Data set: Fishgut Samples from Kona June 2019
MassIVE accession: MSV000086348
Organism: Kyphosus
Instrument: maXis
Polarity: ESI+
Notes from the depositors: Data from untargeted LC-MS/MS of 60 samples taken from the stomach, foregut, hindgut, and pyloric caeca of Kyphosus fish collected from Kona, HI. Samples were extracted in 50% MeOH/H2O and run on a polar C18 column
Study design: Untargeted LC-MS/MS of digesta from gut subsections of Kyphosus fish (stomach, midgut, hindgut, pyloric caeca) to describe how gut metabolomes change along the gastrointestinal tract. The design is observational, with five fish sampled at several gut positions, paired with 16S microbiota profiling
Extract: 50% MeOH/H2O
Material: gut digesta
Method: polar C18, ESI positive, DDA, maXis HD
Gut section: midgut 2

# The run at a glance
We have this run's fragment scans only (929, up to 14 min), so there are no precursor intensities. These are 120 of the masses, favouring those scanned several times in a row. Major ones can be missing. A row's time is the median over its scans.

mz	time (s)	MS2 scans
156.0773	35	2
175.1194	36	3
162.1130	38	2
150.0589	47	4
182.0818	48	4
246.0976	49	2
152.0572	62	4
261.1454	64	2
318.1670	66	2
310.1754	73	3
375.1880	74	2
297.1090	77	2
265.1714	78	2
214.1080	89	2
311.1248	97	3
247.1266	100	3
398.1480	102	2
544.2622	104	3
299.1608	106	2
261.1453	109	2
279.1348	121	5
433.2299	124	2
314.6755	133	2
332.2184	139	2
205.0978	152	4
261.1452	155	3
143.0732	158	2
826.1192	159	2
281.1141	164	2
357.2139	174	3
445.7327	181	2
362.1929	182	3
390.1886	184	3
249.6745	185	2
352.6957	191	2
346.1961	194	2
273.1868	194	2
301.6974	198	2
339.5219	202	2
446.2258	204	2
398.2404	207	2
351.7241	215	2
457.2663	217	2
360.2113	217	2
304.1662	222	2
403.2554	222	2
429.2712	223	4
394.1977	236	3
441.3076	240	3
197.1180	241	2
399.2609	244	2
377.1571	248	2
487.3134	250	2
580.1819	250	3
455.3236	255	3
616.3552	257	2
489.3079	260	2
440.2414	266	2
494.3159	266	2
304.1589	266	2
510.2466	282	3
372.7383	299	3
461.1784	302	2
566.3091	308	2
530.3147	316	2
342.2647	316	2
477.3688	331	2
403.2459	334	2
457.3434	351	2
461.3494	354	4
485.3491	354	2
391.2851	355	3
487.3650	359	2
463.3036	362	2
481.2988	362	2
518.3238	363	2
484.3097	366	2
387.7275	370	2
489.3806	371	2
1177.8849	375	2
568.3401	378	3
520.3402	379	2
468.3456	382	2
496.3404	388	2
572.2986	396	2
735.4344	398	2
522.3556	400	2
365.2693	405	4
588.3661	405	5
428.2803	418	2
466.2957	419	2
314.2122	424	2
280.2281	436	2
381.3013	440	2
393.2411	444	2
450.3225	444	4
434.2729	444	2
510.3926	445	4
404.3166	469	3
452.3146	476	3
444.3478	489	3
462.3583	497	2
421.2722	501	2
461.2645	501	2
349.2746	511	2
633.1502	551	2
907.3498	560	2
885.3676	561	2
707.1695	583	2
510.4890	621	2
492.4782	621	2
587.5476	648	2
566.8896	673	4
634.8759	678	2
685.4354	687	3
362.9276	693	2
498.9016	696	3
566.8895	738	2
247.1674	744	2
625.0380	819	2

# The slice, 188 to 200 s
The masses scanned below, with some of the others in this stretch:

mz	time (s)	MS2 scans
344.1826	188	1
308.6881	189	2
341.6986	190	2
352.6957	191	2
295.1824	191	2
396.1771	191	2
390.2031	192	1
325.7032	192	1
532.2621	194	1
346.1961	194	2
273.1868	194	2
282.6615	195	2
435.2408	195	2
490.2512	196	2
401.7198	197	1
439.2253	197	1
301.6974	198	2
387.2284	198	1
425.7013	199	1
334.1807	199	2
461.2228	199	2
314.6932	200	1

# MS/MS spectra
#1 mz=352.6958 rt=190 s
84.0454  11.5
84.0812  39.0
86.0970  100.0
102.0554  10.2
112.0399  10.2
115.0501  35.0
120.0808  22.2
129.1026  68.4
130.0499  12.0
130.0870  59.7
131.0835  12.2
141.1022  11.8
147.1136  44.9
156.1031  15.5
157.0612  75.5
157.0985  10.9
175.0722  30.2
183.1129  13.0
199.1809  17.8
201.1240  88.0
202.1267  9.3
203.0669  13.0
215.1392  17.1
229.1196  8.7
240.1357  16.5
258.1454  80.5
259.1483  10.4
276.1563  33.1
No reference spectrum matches. No formula scored well. Fragments with one fitting formula: 147.1136 C6H15N2O2+, 130.0870 C6H12NO2+, 130.0499 C5H8NO3+, 120.0808 C8H10N+, 115.0501 C4H7N2O2+, 112.0399 C5H6NO2+, 102.0554 C4H8NO2+, 86.0970 C5H12N+, 84.0812 C5H10N+, 84.0454 C4H6NO+. Often a marker: 120.0808 (phenylalanine immonium), 86.0970 (leucine or isoleucine immonium), 84.0812 (lysine or pipecolate immonium); isomers are possible.

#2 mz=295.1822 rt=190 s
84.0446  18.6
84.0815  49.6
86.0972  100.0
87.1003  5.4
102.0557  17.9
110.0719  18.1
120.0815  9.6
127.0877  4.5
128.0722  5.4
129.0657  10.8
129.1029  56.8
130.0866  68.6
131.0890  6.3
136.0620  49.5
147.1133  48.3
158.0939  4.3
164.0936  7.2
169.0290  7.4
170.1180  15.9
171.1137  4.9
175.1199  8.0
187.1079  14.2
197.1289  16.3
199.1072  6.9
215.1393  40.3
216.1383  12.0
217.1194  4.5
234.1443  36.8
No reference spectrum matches. No formula scored well. Fragments with one fitting formula: 147.1133 C6H15N2O2+, 129.1029 C6H13N2O+, 120.0815 C8H10N+, 102.0557 C4H8NO2+, 86.0972 C5H12N+, 84.0815 C5H10N+, 84.0446 C4H6NO+. Often a marker: 86.0972 (leucine or isoleucine immonium), 84.0815 (lysine or pipecolate immonium), 84.0446 (glutamate or glutamine fragment); isomers are possible.

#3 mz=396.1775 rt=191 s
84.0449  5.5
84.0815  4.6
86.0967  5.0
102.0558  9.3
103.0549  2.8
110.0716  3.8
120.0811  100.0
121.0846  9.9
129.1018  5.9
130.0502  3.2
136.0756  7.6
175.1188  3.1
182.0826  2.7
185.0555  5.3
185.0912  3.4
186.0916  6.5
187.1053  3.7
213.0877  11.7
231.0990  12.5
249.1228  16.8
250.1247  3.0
[M+H]+ of C18H25N3O7; a weak lead is Phe-Glu-Thr, CC(O)C(NC(=O)C(CCC(=O)O)NC(=O)C(N)Cc1ccccc1)C(=O)O or something close to it. (p = 0.52).
Structure candidates for C18H25N3O7 [M+H]+, most likely first:
- Phe-Glu-Thr, CC(O)C(NC(=O)C(CCC(=O)O)NC(=O)C(N)Cc1ccccc1)C(=O)O: 40%
- Glu-Phe-Thr, CC(O)C(NC(=O)C(Cc1ccccc1)NC(=O)C(N)CCC(=O)O)C(=O)O: 20%
- other: 40%
Annotated peaks:
- m/z 84.0449 C4H6NO+
- m/z 84.0815 C5H10N+
- m/z 86.0967 C5H12N+
- m/z 102.0558 C4H8NO2+
- m/z 120.0811 C8H10N+
- m/z 129.1018 C6H13N2O+
- m/z 136.0756 C8H10NO+
- m/z 185.0555 C7H9N2O4+
- m/z 186.0916 C12H12NO+
- m/z 213.0877 C9H13N2O4+
- m/z 231.0990 C9H15N2O5+

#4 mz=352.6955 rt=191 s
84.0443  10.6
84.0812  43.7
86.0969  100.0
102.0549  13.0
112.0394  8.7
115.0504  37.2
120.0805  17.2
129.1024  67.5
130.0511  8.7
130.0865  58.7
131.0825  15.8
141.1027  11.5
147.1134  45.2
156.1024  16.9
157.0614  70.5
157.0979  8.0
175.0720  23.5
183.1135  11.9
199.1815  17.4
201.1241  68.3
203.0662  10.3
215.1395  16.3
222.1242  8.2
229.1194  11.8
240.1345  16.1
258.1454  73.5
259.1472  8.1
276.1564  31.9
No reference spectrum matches. No formula scored well. Fragments with one fitting formula: 147.1134 C6H15N2O2+, 141.1027 C7H13N2O+, 130.0511 C5H8NO3+, 120.0805 C8H10N+, 115.0504 C4H7N2O2+, 112.0394 C5H6NO2+, 102.0549 C4H8NO2+, 86.0969 C5H12N+, 84.0812 C5H10N+, 84.0443 C4H6NO+. Often a marker: 120.0805 (phenylalanine immonium), 86.0969 (leucine or isoleucine immonium), 84.0812 (lysine or pipecolate immonium); isomers are possible.

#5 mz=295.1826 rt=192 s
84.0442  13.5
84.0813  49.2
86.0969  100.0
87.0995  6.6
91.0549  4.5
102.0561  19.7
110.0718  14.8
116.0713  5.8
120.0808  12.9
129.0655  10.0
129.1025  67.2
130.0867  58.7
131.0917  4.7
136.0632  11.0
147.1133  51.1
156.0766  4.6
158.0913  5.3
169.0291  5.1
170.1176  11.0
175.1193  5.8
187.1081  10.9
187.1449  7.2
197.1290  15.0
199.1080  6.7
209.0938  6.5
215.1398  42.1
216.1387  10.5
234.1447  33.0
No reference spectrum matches. No formula scored well. Fragments with one fitting formula: 120.0808 C8H10N+, 116.0713 C5H10NO2+, 102.0561 C4H8NO2+, 86.0969 C5H12N+, 84.0813 C5H10N+, 84.0442 C4H6NO+. Often a marker: 86.0969 (leucine or isoleucine immonium), 84.0813 (lysine or pipecolate immonium); isomers are possible.

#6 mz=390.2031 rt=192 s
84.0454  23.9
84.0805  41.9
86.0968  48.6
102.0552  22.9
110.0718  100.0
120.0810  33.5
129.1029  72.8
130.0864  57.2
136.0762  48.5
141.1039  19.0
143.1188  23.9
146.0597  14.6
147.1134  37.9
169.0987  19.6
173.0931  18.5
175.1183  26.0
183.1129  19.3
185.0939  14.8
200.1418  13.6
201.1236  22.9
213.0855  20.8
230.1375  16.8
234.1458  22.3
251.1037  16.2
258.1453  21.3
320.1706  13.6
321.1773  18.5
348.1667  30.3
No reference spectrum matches. Formula candidates: C20H28N3O5+ 0.30. Fragments with one fitting formula: 147.1134 C6H15N2O2+, 143.1188 C7H15N2O+, 136.0762 C8H10NO+, 129.1029 C6H13N2O+, 120.0810 C8H10N+, 102.0552 C4H8NO2+, 86.0968 C5H12N+, 84.0805 C5H10N+, 84.0454 C4H6NO+. Often a marker: 136.0762 (tyrosine immonium), 120.0810 (phenylalanine immonium), 86.0968 (leucine or isoleucine immonium); isomers are possible.

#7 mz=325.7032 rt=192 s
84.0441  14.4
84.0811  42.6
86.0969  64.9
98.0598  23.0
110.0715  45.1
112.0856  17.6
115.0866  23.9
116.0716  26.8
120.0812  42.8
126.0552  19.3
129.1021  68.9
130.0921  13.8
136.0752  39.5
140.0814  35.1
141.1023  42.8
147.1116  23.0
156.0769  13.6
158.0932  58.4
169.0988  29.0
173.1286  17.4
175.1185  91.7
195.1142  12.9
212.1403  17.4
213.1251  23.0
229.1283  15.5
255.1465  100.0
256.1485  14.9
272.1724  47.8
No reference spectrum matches. No formula scored well. Fragments with one fitting formula: 120.0812 C8H10N+, 116.0716 C5H10NO2+, 115.0866 C5H11N2O+, 110.0715 C5H8N3+, 86.0969 C5H12N+, 84.0811 C5H10N+, 84.0441 C4H6NO+. Often a marker: 120.0812 (phenylalanine immonium), 110.0715 (histidine immonium), 86.0969 (leucine or isoleucine immonium); isomers are possible.

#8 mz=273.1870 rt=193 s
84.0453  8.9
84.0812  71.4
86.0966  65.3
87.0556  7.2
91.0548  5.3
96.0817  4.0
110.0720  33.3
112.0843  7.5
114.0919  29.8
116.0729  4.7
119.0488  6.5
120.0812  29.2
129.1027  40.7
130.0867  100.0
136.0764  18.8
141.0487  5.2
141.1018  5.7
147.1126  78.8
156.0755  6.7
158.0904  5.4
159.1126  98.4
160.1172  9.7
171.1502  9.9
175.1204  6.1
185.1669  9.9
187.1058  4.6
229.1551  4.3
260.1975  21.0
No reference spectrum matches. No formula scored well. Fragments with one fitting formula: 91.0548 C7H7+.

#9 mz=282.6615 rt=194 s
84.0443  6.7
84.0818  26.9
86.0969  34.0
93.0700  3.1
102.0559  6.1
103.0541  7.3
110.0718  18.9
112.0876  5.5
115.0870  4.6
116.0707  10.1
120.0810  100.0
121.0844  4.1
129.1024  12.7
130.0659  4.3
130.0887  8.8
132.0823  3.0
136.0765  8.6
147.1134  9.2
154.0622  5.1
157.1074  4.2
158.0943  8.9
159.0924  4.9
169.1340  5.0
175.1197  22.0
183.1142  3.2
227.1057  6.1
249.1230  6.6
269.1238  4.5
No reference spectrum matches. No formula scored well.

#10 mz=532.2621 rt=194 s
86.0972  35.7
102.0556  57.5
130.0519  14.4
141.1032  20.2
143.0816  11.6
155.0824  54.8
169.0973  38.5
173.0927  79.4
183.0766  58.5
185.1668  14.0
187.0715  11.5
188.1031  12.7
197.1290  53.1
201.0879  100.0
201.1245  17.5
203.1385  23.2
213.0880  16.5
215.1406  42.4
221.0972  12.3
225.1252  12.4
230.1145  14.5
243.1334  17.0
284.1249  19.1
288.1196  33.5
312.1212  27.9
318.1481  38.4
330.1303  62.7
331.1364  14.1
Tentative composition C22H38N5O10+. (p = 0.56).
Structure candidates for C22H37N5O10 [M+H]+, most likely first:
- CCC(C)C(N)C(=O)NC(C)C(=O)NC(CCC(=O)O)C(=O)NC(CCC(=O)O)C(=O)NC(C)C(=O)O: 9%
- CC(C)CC(N)C(=O)NC(CCC(=O)O)C(=O)NC(CCC(=O)O)C(=O)NC(C)C(=O)NC(C)C(=O)O (in silico): 6%
- CCCC(=O)NC(C)C(=O)NC(CCC(=O)NC(CCCC(N)C(=O)O)C(=O)NC(C)C(=O)O)C(=O)O: 4%
- other: 81%
Annotated peaks:
- m/z 86.0972 C5H12N+
- m/z 102.0556 C4H8NO2+
- m/z 141.1032 C7H13N2O+
- m/z 143.0816 C6H11N2O2+
- m/z 155.0824 C7H11N2O2+
- m/z 169.0973 C8H13N2O2+
- m/z 173.0927 C7H13N2O3+
- m/z 183.0766 C8H11N2O3+
- m/z 187.0715 C7H11N2O4+
- m/z 188.1031 C7H14N3O3+
- m/z 197.1290 C10H17N2O2+
- m/z 201.0879 C8H13N2O4+
- m/z 201.1245 C9H17N2O3+
- m/z 213.0880 C9H13N2O4+
- m/z 215.1406 C10H19N2O3+
- m/z 221.0972 C16H13O+
- m/z 225.1252 C11H17N2O3+
- m/z 230.1145 C9H16N3O4+
- m/z 243.1334 C9H17N5O3+•
- m/z 284.1249 C12H18N3O5+
- m/z 288.1196 C11H18N3O6+
- m/z 318.1481 C18H22O5+•
- m/z 330.1303 C13H20N3O7+

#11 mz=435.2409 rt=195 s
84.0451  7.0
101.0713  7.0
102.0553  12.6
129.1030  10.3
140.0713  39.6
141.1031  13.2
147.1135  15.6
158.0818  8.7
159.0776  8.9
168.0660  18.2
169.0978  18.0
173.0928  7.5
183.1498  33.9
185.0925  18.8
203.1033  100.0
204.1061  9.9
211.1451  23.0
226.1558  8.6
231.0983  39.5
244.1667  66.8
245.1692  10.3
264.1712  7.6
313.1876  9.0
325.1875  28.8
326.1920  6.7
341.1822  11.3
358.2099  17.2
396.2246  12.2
Likely magnesium adduct ion: MgC15H38N3O8Na+. (p = 0.59)

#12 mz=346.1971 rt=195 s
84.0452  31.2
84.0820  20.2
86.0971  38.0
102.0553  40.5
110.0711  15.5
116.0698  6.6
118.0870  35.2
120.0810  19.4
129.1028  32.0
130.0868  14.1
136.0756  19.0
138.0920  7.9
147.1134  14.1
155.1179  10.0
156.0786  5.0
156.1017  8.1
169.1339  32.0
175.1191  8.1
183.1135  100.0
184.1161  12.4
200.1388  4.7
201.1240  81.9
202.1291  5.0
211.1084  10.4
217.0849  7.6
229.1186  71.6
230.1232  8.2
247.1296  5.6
[M+H]+ of C15H27N3O6; a weak lead is Glu-Val-Val, CC(C)C(NC(=O)C(NC(=O)C(N)CCC(=O)O)C(C)C)C(=O)O or something close to it. (p = 0.51).
Structure candidates for C15H27N3O6 [M+H]+, most likely first:
- Glu-Val-Val, CC(C)C(NC(=O)C(NC(=O)C(N)CCC(=O)O)C(C)C)C(=O)O: 37%
- other: 63%
Annotated peaks:
- m/z 84.0452 C4H6NO+
- m/z 84.0820 C5H10N+
- m/z 86.0971 C5H12N+
- m/z 102.0553 C4H8NO2+
- m/z 110.0711 C5H8N3+
- m/z 118.0870 C5H12NO2+
- m/z 120.0810 C8H10N+
- m/z 129.1028 C6H13N2O+
- m/z 130.0868 C6H12NO2+
- m/z 136.0756 C8H10NO+
- m/z 138.0920 C8H12NO+
- m/z 147.1134 C6H15N2O2+
- m/z 155.1179 C8H15N2O+
- m/z 156.1017 C8H14NO2+
- m/z 169.1339 C9H17N2O+
- m/z 183.1135 C9H15N2O2+
- m/z 201.1240 C9H17N2O3+
- m/z 211.1084 C10H15N2O3+
- m/z 229.1186 C10H17N2O4+
- m/z 247.1296 C10H19N2O5+ (C5H9NO lost)

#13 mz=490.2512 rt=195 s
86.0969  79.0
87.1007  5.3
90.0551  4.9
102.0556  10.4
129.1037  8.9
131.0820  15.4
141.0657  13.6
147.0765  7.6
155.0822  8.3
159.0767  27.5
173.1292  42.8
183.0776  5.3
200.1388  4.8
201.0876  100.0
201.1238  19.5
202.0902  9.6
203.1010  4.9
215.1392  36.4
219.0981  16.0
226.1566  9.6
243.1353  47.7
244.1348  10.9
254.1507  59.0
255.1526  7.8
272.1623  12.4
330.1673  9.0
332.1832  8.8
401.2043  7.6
C20H36N5O9+; most likely C20H35N5O9 as [M+H]+. No structure assigned. (p = 0.92).
Structure candidates for C20H35N5O9 [M+H]+, most likely first:
- CC(C)CC(NC(=O)C(CO)NC(=O)C(C)N)C(=O)NC(CCC(=O)O)C(=O)NC(C)C(=O)O (in silico): 11%
- CCC(C)C(NC(=O)C(N)CO)C(=O)NC(CCC(=O)O)C(=O)NC(C)C(=O)NC(C)C(=O)O (in silico): 3%
- other: 86%
Annotated peaks:
- m/z 86.0969 C5H12N+
- m/z 90.0551 C3H8NO2+
- m/z 102.0556 C4H8NO2+
- m/z 131.0820 C5H11N2O2+
- m/z 141.0657 C6H9N2O2+
- m/z 147.0765 C5H11N2O3+
- m/z 155.0822 C7H11N2O2+
- m/z 159.0767 C6H11N2O3+
- m/z 173.1292 C8H17N2O2+
- m/z 183.0776 C8H11N2O3+
- m/z 201.0876 C8H13N2O4+
- m/z 201.1238 C9H17N2O3+
- m/z 215.1392 C10H19N2O3+
- m/z 219.0981 C8H15N2O5+
- m/z 226.1566 C11H20N3O2+
- m/z 243.1353 C11H19N2O4+
- m/z 244.1348 C15H18NO2+
- m/z 254.1507 C12H20N3O3+
- m/z 272.1623 C12H22N3O4+
- m/z 330.1673 C14H24N3O6+
- m/z 332.1832 C14H26N3O6+
- m/z 401.2043 C17H29N4O7+ (C3H7NO2 lost)

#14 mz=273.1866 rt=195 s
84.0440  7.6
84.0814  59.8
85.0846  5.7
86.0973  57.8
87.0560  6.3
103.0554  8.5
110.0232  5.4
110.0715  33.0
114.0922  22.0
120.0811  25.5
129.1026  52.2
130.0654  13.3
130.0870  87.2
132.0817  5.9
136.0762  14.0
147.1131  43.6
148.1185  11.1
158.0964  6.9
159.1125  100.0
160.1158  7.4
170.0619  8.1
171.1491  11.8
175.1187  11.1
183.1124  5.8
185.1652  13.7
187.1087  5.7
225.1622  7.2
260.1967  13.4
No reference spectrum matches. No formula scored well. Fragments with one fitting formula: 110.0715 C5H8N3+, 103.0554 C8H7+, 86.0973 C5H12N+, 84.0814 C5H10N+. Often a marker: 110.0715 (histidine immonium), 86.0973 (leucine or isoleucine immonium), 84.0814 (lysine or pipecolate immonium); isomers are possible.

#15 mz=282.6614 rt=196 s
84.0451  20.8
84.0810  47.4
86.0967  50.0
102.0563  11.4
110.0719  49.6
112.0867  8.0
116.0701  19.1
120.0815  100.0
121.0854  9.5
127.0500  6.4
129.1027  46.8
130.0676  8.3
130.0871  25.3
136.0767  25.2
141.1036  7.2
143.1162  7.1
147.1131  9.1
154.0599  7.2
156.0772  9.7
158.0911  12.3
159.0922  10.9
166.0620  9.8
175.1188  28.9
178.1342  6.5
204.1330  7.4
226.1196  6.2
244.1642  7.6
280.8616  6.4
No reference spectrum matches. No formula scored well.

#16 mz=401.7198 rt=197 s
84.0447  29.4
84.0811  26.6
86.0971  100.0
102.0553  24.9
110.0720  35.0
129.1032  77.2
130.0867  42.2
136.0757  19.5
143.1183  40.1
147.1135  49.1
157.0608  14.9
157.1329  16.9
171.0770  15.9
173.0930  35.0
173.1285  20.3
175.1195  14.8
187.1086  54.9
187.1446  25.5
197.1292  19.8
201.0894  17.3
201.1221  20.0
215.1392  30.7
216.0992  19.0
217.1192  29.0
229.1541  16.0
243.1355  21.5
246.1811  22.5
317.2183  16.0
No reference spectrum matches. No formula scored well. Fragments with one fitting formula: 171.0770 C7H11N2O3+, 157.0608 C6H9N2O3+, 147.1135 C6H15N2O2+, 129.1032 C6H13N2O+, 102.0553 C4H8NO2+, 86.0971 C5H12N+, 84.0811 C5H10N+, 84.0447 C4H6NO+. Often a marker: 86.0971 (leucine or isoleucine immonium), 84.0811 (lysine or pipecolate immonium), 84.0447 (glutamate or glutamine fragment); isomers are possible.

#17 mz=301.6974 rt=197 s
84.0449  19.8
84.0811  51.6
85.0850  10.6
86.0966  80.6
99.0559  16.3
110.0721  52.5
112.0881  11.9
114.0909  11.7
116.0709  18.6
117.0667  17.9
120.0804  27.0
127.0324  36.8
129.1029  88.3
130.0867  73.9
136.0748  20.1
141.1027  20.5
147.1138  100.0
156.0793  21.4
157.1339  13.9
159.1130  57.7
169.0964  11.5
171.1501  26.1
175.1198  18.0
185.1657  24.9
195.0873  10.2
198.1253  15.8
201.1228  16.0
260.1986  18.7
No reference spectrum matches. No formula scored well. Fragments with one fitting formula: 99.0559 C4H7N2O+, 86.0966 C5H12N+, 84.0811 C5H10N+, 84.0449 C4H6NO+. Often a marker: 86.0966 (leucine or isoleucine immonium), 84.0811 (lysine or pipecolate immonium), 84.0449 (glutamate or glutamine fragment); isomers are possible.

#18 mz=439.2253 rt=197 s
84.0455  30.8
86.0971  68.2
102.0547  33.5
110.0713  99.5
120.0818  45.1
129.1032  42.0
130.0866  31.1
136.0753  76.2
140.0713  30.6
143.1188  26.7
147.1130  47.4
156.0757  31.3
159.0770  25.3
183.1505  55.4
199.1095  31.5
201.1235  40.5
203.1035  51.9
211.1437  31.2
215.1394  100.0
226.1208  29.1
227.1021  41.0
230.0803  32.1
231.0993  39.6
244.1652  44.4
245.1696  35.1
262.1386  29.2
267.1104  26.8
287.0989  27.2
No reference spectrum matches. No formula scored well. Fragments with one fitting formula: 159.0770 C6H11N2O3+, 147.1130 C6H15N2O2+, 143.1188 C7H15N2O+, 140.0713 C7H10NO2+, 129.1032 C6H13N2O+, 120.0818 C8H10N+, 110.0713 C5H8N3+, 102.0547 C4H8NO2+, 86.0971 C5H12N+, 84.0455 C4H6NO+. Often a marker: 120.0818 (phenylalanine immonium), 110.0713 (histidine immonium), 86.0971 (leucine or isoleucine immonium); isomers are possible.

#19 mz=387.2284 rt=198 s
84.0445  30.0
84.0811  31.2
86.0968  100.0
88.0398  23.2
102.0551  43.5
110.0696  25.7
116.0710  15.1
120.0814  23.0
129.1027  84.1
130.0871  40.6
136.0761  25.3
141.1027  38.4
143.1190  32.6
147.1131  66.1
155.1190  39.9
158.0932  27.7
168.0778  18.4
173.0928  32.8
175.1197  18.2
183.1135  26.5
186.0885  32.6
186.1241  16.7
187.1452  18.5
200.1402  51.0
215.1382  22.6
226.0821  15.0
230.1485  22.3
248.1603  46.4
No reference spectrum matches. Formula candidates: C22H31N2O4+ 0.40. Fragments with one fitting formula: 173.0928 C7H13N2O3+, 155.1190 C8H15N2O+, 147.1131 C6H15N2O2+, 143.1190 C7H15N2O+, 130.0871 C6H12NO2+, 129.1027 C6H13N2O+, 120.0814 C8H10N+, 116.0710 C5H10NO2+, 102.0551 C4H8NO2+, 88.0398 C3H6NO2+, 86.0968 C5H12N+, 84.0811 C5H10N+, 84.0445 C4H6NO+. Often a marker: 120.0814 (phenylalanine immonium), 86.0968 (leucine or isoleucine immonium), 84.0811 (lysine or pipecolate immonium); isomers are possible.

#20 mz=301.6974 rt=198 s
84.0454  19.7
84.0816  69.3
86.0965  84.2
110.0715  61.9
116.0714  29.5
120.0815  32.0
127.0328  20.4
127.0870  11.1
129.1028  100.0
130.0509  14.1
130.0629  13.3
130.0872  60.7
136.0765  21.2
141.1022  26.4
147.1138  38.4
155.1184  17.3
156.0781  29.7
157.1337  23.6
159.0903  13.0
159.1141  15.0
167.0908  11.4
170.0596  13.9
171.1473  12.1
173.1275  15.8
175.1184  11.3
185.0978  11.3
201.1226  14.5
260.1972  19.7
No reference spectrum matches. No formula scored well. Fragments with one fitting formula: 86.0965 C5H12N+, 84.0816 C5H10N+, 84.0454 C4H6NO+. Often a marker: 86.0965 (leucine or isoleucine immonium), 84.0816 (lysine or pipecolate immonium), 84.0454 (glutamate or glutamine fragment); isomers are possible.

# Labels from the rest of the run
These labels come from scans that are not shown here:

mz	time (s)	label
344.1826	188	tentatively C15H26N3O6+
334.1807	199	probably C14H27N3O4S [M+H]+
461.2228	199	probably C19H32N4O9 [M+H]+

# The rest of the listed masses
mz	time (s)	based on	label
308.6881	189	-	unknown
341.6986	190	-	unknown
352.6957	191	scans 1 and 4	unknown
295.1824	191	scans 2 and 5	unknown
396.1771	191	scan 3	tentatively Phe-Glu-Thr or an isomer, C18H25N3O7 [M+H]+
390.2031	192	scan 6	unknown
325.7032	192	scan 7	unknown
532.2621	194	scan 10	tentatively C22H38N5O10+
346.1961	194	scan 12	tentatively Glu-Val-Val or an isomer, C15H27N3O6 [M+H]+
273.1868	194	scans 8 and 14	unknown
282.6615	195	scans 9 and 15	unknown
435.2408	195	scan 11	probably a magnesium adduct ion
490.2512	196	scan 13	probably C20H35N5O9 [M+H]+
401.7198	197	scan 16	unknown
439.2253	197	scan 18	unknown
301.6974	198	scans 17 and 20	unknown
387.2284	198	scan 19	unknown
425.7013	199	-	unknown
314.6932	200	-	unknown